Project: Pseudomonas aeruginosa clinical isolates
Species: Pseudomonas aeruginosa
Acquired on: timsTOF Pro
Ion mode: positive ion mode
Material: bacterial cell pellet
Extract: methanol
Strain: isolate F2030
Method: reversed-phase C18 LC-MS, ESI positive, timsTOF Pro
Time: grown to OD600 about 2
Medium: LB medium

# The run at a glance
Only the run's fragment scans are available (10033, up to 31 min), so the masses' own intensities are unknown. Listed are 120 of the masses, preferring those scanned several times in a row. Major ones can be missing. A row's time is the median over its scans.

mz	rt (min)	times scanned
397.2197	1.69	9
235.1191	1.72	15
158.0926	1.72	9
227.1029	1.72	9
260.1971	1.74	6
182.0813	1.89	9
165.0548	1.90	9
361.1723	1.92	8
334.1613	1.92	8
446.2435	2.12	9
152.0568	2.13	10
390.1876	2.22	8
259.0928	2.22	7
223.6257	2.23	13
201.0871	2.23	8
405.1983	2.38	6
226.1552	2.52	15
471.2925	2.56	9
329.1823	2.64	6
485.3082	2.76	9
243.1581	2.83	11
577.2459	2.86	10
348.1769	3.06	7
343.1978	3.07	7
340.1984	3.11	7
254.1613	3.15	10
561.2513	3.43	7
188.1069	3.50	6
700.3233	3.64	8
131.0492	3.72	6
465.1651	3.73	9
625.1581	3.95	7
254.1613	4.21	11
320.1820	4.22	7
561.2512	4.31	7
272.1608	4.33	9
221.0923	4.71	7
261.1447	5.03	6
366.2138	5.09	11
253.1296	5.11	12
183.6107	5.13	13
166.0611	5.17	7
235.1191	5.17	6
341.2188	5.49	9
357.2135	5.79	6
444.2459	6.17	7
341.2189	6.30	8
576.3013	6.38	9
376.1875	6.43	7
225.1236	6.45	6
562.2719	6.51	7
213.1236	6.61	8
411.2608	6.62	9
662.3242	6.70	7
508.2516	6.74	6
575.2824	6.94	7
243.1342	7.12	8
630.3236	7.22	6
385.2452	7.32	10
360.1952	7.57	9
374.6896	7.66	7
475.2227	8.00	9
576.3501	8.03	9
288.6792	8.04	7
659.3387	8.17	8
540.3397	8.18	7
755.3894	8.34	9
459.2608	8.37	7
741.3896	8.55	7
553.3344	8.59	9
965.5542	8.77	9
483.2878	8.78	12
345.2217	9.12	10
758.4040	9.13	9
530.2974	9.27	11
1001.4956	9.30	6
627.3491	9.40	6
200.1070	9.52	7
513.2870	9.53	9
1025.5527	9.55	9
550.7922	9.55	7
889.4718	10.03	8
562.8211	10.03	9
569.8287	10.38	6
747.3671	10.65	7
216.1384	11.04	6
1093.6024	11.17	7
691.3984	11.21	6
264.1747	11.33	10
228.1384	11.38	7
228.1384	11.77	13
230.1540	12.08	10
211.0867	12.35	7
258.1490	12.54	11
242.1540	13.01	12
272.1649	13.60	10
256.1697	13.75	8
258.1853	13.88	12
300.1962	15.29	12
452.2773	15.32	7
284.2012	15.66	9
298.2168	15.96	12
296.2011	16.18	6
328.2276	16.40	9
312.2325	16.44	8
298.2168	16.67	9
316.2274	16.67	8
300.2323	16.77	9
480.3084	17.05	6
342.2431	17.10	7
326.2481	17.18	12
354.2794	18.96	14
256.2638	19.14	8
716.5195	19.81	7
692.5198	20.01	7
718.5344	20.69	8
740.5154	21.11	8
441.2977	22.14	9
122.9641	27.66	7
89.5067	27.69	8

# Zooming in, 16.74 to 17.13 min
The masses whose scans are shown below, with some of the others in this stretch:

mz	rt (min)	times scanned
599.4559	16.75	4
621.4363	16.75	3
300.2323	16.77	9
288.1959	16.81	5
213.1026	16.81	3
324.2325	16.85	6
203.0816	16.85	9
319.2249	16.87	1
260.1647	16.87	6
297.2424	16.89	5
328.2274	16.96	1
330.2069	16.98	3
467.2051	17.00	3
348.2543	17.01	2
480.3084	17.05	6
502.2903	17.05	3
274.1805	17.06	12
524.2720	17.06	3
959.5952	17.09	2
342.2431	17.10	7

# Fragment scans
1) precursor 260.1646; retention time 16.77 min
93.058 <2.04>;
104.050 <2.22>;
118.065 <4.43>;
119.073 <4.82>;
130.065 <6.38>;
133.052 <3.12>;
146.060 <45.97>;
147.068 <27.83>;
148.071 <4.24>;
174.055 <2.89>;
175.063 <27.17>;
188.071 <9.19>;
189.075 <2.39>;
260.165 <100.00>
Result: Formula C16H21NO2, ion [M+H]+. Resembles 2-heptyl-3-hydroxy-4(1H)-Quinolone (CCCCCCCc1[nH]c2ccccc2c(=O)c1O) but not peak for peak; possibly an isomer. Belongs to Organoheterocyclic compounds / Quinolines and derivatives.
Peak formulas, by exact mass:
  104.050 C7H6N+
  118.065 C8H8N+
  119.073 C8H9N+•
  130.065 C9H8N+
  146.060 C9H8NO+
  147.068 C9H9NO+•
  174.055 C10H8NO2+ (loss of C6H14)
  175.063 C10H9NO2+•
  188.071 C11H10NO2+ (loss of C5H12)
  260.165 C16H22NO2+ precursor

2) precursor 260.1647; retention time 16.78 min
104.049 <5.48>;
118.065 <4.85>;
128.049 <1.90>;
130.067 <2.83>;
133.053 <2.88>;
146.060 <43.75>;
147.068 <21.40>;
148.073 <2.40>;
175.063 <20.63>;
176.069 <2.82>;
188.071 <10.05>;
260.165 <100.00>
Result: Level 3: C16H21NO2 | [M+H]+ | 2-heptyl-3-hydroxy-4(1H)-Quinolone or isomer | CCCCCCCc1[nH]c2ccccc2c(=O)c1O. (Organoheterocyclic compounds > Quinolines and derivatives).
Peak formulas, by exact mass:
  104.049 C7H6N+
  118.065 C8H8N+
  146.060 C9H8NO+
  147.068 C9H9NO+•
  175.063 C10H9NO2+•
  188.071 C11H10NO2+ (loss of C5H12)
  260.165 C16H22NO2+ precursor

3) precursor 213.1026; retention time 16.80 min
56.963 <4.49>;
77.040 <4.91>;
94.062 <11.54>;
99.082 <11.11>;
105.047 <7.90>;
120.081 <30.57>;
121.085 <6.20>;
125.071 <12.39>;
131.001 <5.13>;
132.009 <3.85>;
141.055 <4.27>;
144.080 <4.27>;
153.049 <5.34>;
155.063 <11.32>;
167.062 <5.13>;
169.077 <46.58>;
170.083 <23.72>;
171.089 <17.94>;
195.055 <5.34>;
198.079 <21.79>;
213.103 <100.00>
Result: C13H13N2O+; most likely C13H12N2O as [M+H]+. No structure assigned.
Peak formulas, by exact mass:
  120.081 C8H10N+ (loss of C5H3NO)
  125.071 C6H9N2O+ (loss of C7H4)
  169.077 C11H9N2+ (loss of C2H4O)
  170.083 C11H10N2+•
  198.079 C12H10N2O+•
  213.103 C13H13N2O+ precursor
Candidates for C13H12N2O [M+H]+, with the chance of each:
  Harmine, COc1ccc2c(c1)[nH]c1c(C)nccc12, p=34%
  6-Methoxyharman, COc1ccc2[nH]c3c(C)nccc3c2c1, p=13%
  other, p=53%

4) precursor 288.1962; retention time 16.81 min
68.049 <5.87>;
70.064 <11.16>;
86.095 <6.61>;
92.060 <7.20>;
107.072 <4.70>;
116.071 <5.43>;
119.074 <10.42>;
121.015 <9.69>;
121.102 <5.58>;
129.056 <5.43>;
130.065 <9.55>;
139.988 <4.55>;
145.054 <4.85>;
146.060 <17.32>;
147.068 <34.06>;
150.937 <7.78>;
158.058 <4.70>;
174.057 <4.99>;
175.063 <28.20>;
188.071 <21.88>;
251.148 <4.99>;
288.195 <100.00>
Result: Ion formula C18H26NO2+; adduct and structure open. Class: Quinolines and derivatives.
Peak formulas, by exact mass:
  68.049 C4H6N+
  107.072 C7H9N+•
  116.071 C5H10NO2+
  119.074 C8H9N+•
  121.102 C9H13+
  130.065 C9H8N+
  146.060 C9H8NO+
  147.068 C9H9NO+•
  175.063 C10H9NO2+•
  188.071 C11H10NO2+
  288.195 C18H26NO2+ precursor

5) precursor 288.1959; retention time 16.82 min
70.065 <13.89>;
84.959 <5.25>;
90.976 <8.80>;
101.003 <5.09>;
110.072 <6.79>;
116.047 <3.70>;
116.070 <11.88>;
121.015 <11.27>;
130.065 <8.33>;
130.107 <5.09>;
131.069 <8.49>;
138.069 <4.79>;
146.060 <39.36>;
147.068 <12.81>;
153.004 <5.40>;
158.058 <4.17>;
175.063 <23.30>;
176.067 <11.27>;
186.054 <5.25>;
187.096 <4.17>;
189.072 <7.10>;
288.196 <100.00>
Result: Ion formula C18H26NO2+; adduct and structure open. Class: Quinolines and derivatives.
Peak formulas, by exact mass:
  70.065 C4H8N+
  130.065 C9H8N+
  146.060 C9H8NO+
  147.068 C9H9NO+•
  175.063 C10H9NO2+•
  288.196 C18H26NO2+ precursor

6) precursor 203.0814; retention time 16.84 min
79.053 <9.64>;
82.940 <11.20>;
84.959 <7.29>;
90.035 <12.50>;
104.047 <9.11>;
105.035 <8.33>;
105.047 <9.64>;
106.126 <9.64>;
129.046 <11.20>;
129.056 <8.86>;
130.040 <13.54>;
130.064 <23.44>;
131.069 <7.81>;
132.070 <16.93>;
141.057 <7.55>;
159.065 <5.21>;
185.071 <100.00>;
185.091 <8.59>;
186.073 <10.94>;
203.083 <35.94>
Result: C11H11N2O2+; most likely C11H10N2O2 as [M+H]+. No structure assigned.
Peak formulas, by exact mass:
  90.035 C6H4N+
  129.046 C8H5N2+ (loss of C3H6O2)
  130.064 C9H8N+ (loss of C2H3NO2)
  185.071 C11H9N2O+ (loss of H2O)
  203.083 C11H11N2O2+ precursor
Candidates for C11H10N2O2 [M+H]+, with the chance of each:
  Vasicinone, O=c1c2ccccc2nc2n1CCC2O, p=21%
  5-(2-aminophenyl)-1H-pyrrole-2-carboxylic acid, Nc1ccccc1-c1ccc(C(=O)O)[nH]1, p=8%
  other, p=71%

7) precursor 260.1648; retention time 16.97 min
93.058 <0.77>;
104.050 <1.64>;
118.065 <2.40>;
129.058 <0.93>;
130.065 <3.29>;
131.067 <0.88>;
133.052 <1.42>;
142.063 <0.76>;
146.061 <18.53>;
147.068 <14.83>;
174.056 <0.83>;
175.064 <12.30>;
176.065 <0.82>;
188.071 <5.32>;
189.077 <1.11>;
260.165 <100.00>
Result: Neutral formula C16H21NO2 ([M+H]+); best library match 2-heptyl-3-hydroxy-4(1H)-Quinolone, SMILES C(CCCCC)Cc1[nH]c2ccccc2c(=O)c1O. Class: Organoheterocyclic compounds > Quinolines and derivatives.
Peak formulas, by exact mass:
  104.050 C7H6N+
  118.065 C8H8N+
  130.065 C9H8N+
  146.061 C9H8NO+
  147.068 C9H9NO+•
  175.064 C10H9NO2+•
  188.071 C11H10NO2+ (loss of C5H12)
  260.165 C16H22NO2+ precursor

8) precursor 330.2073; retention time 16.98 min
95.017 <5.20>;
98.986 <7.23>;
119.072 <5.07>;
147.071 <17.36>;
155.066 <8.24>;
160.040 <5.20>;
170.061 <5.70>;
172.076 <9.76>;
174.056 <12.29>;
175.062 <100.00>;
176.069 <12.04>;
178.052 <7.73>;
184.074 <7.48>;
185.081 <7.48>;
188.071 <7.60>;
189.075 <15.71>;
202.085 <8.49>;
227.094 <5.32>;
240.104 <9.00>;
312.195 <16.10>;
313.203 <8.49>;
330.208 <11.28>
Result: Ion formula C20H28NO3+; adduct and structure open. Class: Quinolines and derivatives.
Peak formulas, by exact mass:
  160.040 C9H6NO2+
  172.076 C11H10NO+
  174.056 C10H8NO2+
  175.062 C10H9NO2+•
  188.071 C11H10NO2+
  202.085 C12H12NO2+
  312.195 C20H26NO2+ (loss of H2O)
  330.208 C20H28NO3+ precursor

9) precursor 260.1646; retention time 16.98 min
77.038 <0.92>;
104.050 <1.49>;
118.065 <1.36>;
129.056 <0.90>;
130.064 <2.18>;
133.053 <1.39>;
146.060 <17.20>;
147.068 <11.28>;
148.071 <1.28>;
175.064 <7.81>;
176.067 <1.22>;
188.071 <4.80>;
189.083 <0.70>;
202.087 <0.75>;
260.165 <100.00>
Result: [M+H]+ of 2-heptyl-3-hydroxy-4(1H)-Quinolone (C16H21NO2); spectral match. CCCCCCCc1[nH]c2ccccc2c(=O)c1O. Compound class: Organoheterocyclic compounds > Quinolines and derivatives.
Peak formulas, by exact mass:
  104.050 C7H6N+
  118.065 C8H8N+
  146.060 C9H8NO+
  147.068 C9H9NO+•
  175.064 C10H9NO2+•
  188.071 C11H10NO2+ (loss of C5H12)
  202.087 C12H12NO2+ (loss of C4H10)
  260.165 C16H22NO2+ precursor

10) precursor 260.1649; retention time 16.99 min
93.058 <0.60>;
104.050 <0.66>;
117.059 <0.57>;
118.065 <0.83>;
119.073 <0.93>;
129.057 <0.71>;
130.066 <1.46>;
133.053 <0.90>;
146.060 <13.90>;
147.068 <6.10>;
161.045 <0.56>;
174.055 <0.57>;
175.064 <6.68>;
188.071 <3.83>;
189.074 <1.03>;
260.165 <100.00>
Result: C16H21NO2, seen as [M+H]+. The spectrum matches 2-heptyl-3-hydroxy-4(1H)-Quinolone, CCCCCCCc1[nH]c2ccccc2c(=O)c1O (MSI level 2). Class: Organoheterocyclic compounds / Quinolines and derivatives.
Peak formulas, by exact mass:
  104.050 C7H6N+
  118.065 C8H8N+
  130.066 C9H8N+
  146.060 C9H8NO+
  147.068 C9H9NO+•
  174.055 C10H8NO2+ (loss of C6H14)
  175.064 C10H9NO2+•
  188.071 C11H10NO2+ (loss of C5H12)
  260.165 C16H22NO2+ precursor

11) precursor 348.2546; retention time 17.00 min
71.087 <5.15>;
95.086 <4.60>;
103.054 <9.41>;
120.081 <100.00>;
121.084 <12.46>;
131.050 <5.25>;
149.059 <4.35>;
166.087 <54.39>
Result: Ion formula C21H34NO3+; adduct and structure open. Class: Carboxylic acids and derivatives.
Peak formulas, by exact mass:
  95.086 C7H11+
  103.054 C8H7+
  120.081 C8H10N+
  131.050 C9H7O+
  149.059 C9H9O2+
  166.087 C9H12NO2+

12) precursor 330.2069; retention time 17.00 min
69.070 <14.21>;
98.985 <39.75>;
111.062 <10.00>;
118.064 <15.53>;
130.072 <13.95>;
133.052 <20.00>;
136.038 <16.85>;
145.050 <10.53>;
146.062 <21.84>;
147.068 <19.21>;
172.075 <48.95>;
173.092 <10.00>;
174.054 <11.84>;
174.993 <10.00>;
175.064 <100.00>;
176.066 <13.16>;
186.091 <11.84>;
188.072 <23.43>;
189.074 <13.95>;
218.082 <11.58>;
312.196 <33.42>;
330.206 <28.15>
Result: Ion formula C20H28NO3+; adduct and structure open.
Peak formulas, by exact mass:
  69.070 C5H9+
  118.064 C8H8N+
  133.052 C8H7NO+•
  147.068 C9H9NO+•
  172.075 C11H10NO+
  175.064 C10H9NO2+•
  186.091 C12H12NO+
  218.082 C12H12NO3+
  312.196 C20H26NO2+ (loss of H2O)
  330.206 C20H28NO3+ precursor

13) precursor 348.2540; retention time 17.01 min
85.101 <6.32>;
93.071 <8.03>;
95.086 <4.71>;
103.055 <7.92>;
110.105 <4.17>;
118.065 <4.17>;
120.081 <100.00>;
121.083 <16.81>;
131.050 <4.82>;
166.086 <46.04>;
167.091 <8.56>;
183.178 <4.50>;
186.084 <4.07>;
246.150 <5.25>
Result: Ion formula C21H34NO3+; adduct and structure open. Class: Carboxylic acids and derivatives.
Peak formulas, by exact mass:
  85.101 C6H13+
  95.086 C7H11+
  103.055 C8H7+
  118.065 C8H8N+
  120.081 C8H10N+
  131.050 C9H7O+
  166.086 C9H12NO2+

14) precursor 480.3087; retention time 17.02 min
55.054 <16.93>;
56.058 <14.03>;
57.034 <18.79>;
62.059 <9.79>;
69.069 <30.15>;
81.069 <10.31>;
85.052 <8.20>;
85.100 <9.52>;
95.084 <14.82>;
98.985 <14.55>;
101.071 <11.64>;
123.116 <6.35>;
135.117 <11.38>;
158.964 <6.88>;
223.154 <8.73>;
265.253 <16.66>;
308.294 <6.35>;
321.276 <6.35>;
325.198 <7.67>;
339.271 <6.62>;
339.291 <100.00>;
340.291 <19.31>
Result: Level 3: LPE 18:1 | C23H46NO7P | [M+H]+.
Peak formulas, by exact mass:
  55.054 C4H7+
  57.034 C3H5O+
  62.059 C2H8NO+
  69.069 C5H9+
  81.069 C6H9+
  85.100 C6H13+
  98.985 H4O4P+
  135.117 C10H15+
  265.253 C18H33O+
  339.291 C21H39O3+

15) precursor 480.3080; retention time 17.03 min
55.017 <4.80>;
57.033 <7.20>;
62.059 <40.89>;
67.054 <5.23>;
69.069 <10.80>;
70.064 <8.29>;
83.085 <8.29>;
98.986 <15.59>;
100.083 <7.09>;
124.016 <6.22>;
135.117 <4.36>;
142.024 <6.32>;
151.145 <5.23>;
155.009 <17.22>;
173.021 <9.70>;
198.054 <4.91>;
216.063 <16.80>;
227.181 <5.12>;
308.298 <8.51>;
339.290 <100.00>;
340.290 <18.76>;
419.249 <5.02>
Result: Lipid: LPE 18:1 (C23H46NO7P, [M+H]+).
Peak formulas, by exact mass:
  55.017 C3H3O+
  57.033 C3H5O+
  62.059 C2H8NO+
  67.054 C5H7+
  69.069 C5H9+
  70.064 C4H8N+
  83.085 C6H11+
  124.016 C2H7NO3P+
  135.117 C10H15+
  173.021 C3H10O6P+
  216.063 C5H15NO6P+
  339.290 C21H39O3+

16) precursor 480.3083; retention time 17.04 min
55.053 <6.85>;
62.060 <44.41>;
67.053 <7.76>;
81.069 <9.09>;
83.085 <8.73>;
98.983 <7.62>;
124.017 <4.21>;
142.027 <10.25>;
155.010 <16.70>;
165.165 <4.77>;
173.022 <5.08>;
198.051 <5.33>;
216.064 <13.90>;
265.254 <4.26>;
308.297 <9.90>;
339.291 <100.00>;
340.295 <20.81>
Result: LPE 18:1, C23H46NO7P, [M+H]+; lysophosphatidylethanolamine by its class-specific fragments.
Peak formulas, by exact mass:
  55.053 C4H7+
  62.060 C2H8NO+
  81.069 C6H9+
  83.085 C6H11+
  142.027 C2H9NO4P+
  155.010 C3H8O5P+
  216.064 C5H15NO6P+
  265.254 C18H33O+
  339.291 C21H39O3+

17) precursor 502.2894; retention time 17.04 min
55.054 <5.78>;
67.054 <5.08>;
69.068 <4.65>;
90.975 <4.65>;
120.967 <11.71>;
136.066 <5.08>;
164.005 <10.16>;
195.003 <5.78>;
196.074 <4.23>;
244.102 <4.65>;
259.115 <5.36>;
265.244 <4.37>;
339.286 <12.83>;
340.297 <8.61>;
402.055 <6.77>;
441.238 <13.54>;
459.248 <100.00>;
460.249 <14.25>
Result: Comes out with scan 14, and the two masses fit one molecule, C23H46NO7P, as [M+H]+ there and [M+Na]+ here. So this ion is probably C23H46NNaO7P+.
Peak formulas, by exact mass:
  55.054 C4H7+
  67.054 C5H7+
  195.003 C3H9NaO6P+
  339.286 C19H40NaO3+
  441.238 C21H39NaO6P+ (loss of C2H7NO)
  459.248 C21H41NaO7P+ (loss of C2H5N)

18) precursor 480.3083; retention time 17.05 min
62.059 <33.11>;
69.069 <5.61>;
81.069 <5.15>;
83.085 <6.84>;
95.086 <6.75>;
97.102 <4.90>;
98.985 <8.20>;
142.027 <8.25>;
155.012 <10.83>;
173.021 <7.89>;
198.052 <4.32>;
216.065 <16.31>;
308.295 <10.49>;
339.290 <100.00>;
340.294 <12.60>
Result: LPE 18:1, C23H46NO7P, [M+H]+; lysophosphatidylethanolamine by its class-specific fragments.
Peak formulas, by exact mass:
  62.059 C2H8NO+
  69.069 C5H9+
  81.069 C6H9+
  83.085 C6H11+
  95.086 C7H11+
  97.102 C7H13+
  98.985 H4O4P+
  142.027 C2H9NO4P+
  173.021 C3H10O6P+
  198.052 C5H13NO5P+
  308.295 C20H38NO+
  339.290 C21H39O3+

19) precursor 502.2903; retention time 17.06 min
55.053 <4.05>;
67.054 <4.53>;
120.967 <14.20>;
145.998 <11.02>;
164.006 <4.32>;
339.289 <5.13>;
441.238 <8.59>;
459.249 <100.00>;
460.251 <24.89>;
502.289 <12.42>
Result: Elutes with scan 14, and together they fit one molecule, C23H46NO7P, as [M+H]+ there and [M+Na]+ here. That would make the ion C23H46NNaO7P+.
Peak formulas, by exact mass:
  67.054 C5H7+
  145.998 C2H6NNaO3P+
  339.289 C21H39O3+
  441.238 C21H39NaO6P+ (loss of C2H7NO)
  459.249 C21H41NaO7P+ (loss of C2H5N)
  502.289 C23H46NNaO7P+ precursor

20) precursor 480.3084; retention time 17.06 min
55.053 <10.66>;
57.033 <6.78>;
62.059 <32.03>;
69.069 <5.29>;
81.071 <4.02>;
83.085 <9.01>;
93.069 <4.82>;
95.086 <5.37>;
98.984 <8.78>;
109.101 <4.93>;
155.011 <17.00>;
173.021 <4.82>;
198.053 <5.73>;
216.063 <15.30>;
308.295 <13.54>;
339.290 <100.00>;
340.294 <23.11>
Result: LPE 18:1, C23H46NO7P, [M+H]+; lysophosphatidylethanolamine by its class-specific fragments.
Peak formulas, by exact mass:
  57.033 C3H5O+
  62.059 C2H8NO+
  69.069 C5H9+
  83.085 C6H11+
  93.069 C7H9+
  95.086 C7H11+
  98.984 H4O4P+
  109.101 C8H13+
  155.011 C3H8O5P+
  173.021 C3H10O6P+
  198.053 C5H13NO5P+
  216.063 C5H15NO6P+
  308.295 C20H38NO+
  339.290 C21H39O3+

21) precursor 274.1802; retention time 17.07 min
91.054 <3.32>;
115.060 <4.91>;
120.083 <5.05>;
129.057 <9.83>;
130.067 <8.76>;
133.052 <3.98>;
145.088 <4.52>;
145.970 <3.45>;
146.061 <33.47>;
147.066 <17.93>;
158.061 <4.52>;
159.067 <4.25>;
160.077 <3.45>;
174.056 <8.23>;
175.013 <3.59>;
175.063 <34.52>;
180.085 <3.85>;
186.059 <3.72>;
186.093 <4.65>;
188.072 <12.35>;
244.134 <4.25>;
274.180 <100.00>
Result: C17H24NO2+; most likely C17H23NO2 as [M+H]+. No structure assigned.
Peak formulas, by exact mass:
  91.054 C7H7+
  129.057 C9H7N+•
  133.052 C8H7NO+•
  146.061 C9H8NO+
  158.061 C10H8NO+
  160.077 C10H10NO+
  175.063 C10H9NO2+•
  188.072 C11H10NO2+ (loss of C6H14)
  244.134 C15H18NO2+ (loss of C2H6)
  274.180 C17H24NO2+ precursor
Candidates for C17H23NO2 [M+H]+, with the chance of each:
  4-hydroxy-3-octyl-1H-quinolin-2-one, CCCCCCCCc1c(O)c2ccccc2[nH]c1=O, p=11%
  3-hydroxy-2-octyl-1H-quinolin-4-one, CCCCCCCCc1nc2ccccc2c(O)c1O (in silico), p=10%
  2-n-octyl-4-hydroxyquinoline N-oxide, CCCCCCCCc1cc(O)c2ccccc2[n+]1[O-], p=3%
  other, p=76%

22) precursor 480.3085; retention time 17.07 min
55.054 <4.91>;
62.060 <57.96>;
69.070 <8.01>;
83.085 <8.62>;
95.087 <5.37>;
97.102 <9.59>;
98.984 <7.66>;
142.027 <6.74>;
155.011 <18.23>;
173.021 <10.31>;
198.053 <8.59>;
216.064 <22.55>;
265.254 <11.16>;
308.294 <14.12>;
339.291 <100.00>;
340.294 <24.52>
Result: Level 3: LPE 18:1 | C23H46NO7P | [M+H]+. The chain is known only by its carbons and double bonds.
Peak formulas, by exact mass:
  55.054 C4H7+
  62.060 C2H8NO+
  69.070 C5H9+
  83.085 C6H11+
  98.984 H4O4P+
  142.027 C2H9NO4P+
  155.011 C3H8O5P+
  173.021 C3H10O6P+
  198.053 C5H13NO5P+
  216.064 C5H15NO6P+
  265.254 C18H33O+
  308.294 C20H38NO+

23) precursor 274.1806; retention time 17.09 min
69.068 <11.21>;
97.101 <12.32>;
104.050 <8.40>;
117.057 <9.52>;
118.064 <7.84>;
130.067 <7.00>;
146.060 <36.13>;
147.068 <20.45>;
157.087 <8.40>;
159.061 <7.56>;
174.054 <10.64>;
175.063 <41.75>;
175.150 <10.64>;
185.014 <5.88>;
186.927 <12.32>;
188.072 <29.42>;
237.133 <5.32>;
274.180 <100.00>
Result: C17H24NO2+; most likely C17H23NO2 as [M+H]+. No structure assigned.
Peak formulas, by exact mass:
  97.101 C7H13+
  104.050 C7H6N+
  117.057 C8H7N+•
  146.060 C9H8NO+
  147.068 C9H9NO+•
  174.054 C10H8NO2+
  175.063 C10H9NO2+•
  188.072 C11H10NO2+ (loss of C6H14)
  274.180 C17H24NO2+ precursor
Candidates for C17H23NO2 [M+H]+, with the chance of each:
  3-hydroxy-2-octyl-1H-quinolin-4-one, CCCCCCCCc1nc2ccccc2c(O)c1O (in silico), p=7%
  4-hydroxy-3-octyl-1H-quinolin-2-one, CCCCCCCCc1c(O)c2ccccc2[nH]c1=O, p=3%
  other, p=90%

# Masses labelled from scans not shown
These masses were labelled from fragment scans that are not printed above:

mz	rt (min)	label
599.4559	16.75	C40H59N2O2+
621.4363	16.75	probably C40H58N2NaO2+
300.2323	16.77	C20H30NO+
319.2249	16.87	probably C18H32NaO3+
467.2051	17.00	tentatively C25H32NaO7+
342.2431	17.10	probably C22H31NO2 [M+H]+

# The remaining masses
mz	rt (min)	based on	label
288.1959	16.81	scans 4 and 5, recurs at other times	C18H26NO2+ (perhaps background, or a peak's tail)
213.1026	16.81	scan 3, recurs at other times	probably C13H12N2O [M+H]+ (perhaps background, or a peak's tail)
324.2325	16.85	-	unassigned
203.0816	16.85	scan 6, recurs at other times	probably C11H10N2O2 [M+H]+ (perhaps background, or a peak's tail)
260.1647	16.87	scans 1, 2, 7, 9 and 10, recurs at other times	putatively 2-heptyl-3-hydroxy-4(1H)-Quinolone, C16H21NO2 [M+H]+ (perhaps background, or a peak's tail)
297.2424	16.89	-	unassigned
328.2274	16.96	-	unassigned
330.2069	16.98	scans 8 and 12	C20H28NO3+
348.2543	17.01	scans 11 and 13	C21H34NO3+
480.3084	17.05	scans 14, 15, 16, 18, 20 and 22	LPE 18:1, C23H46NO7P [M+H]+
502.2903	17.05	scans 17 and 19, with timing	probably [M+Na]+ of the molecule that gives 480.3084 (LPE 18:1)
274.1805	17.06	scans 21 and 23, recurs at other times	probably C17H23NO2 [M+H]+ (perhaps background, or a peak's tail)
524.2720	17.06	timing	probably [M+2Na-H]+ of the molecule that gives 480.3084 (LPE 18:1)
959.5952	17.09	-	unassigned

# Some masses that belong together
- At 17.05 min, 3 masses probably come from one molecule, LPE 18:1 (C23H46NO7P): 480.3084 [M+H]+, 502.2903 [M+Na]+ and 524.2720 [M+2Na-H]+.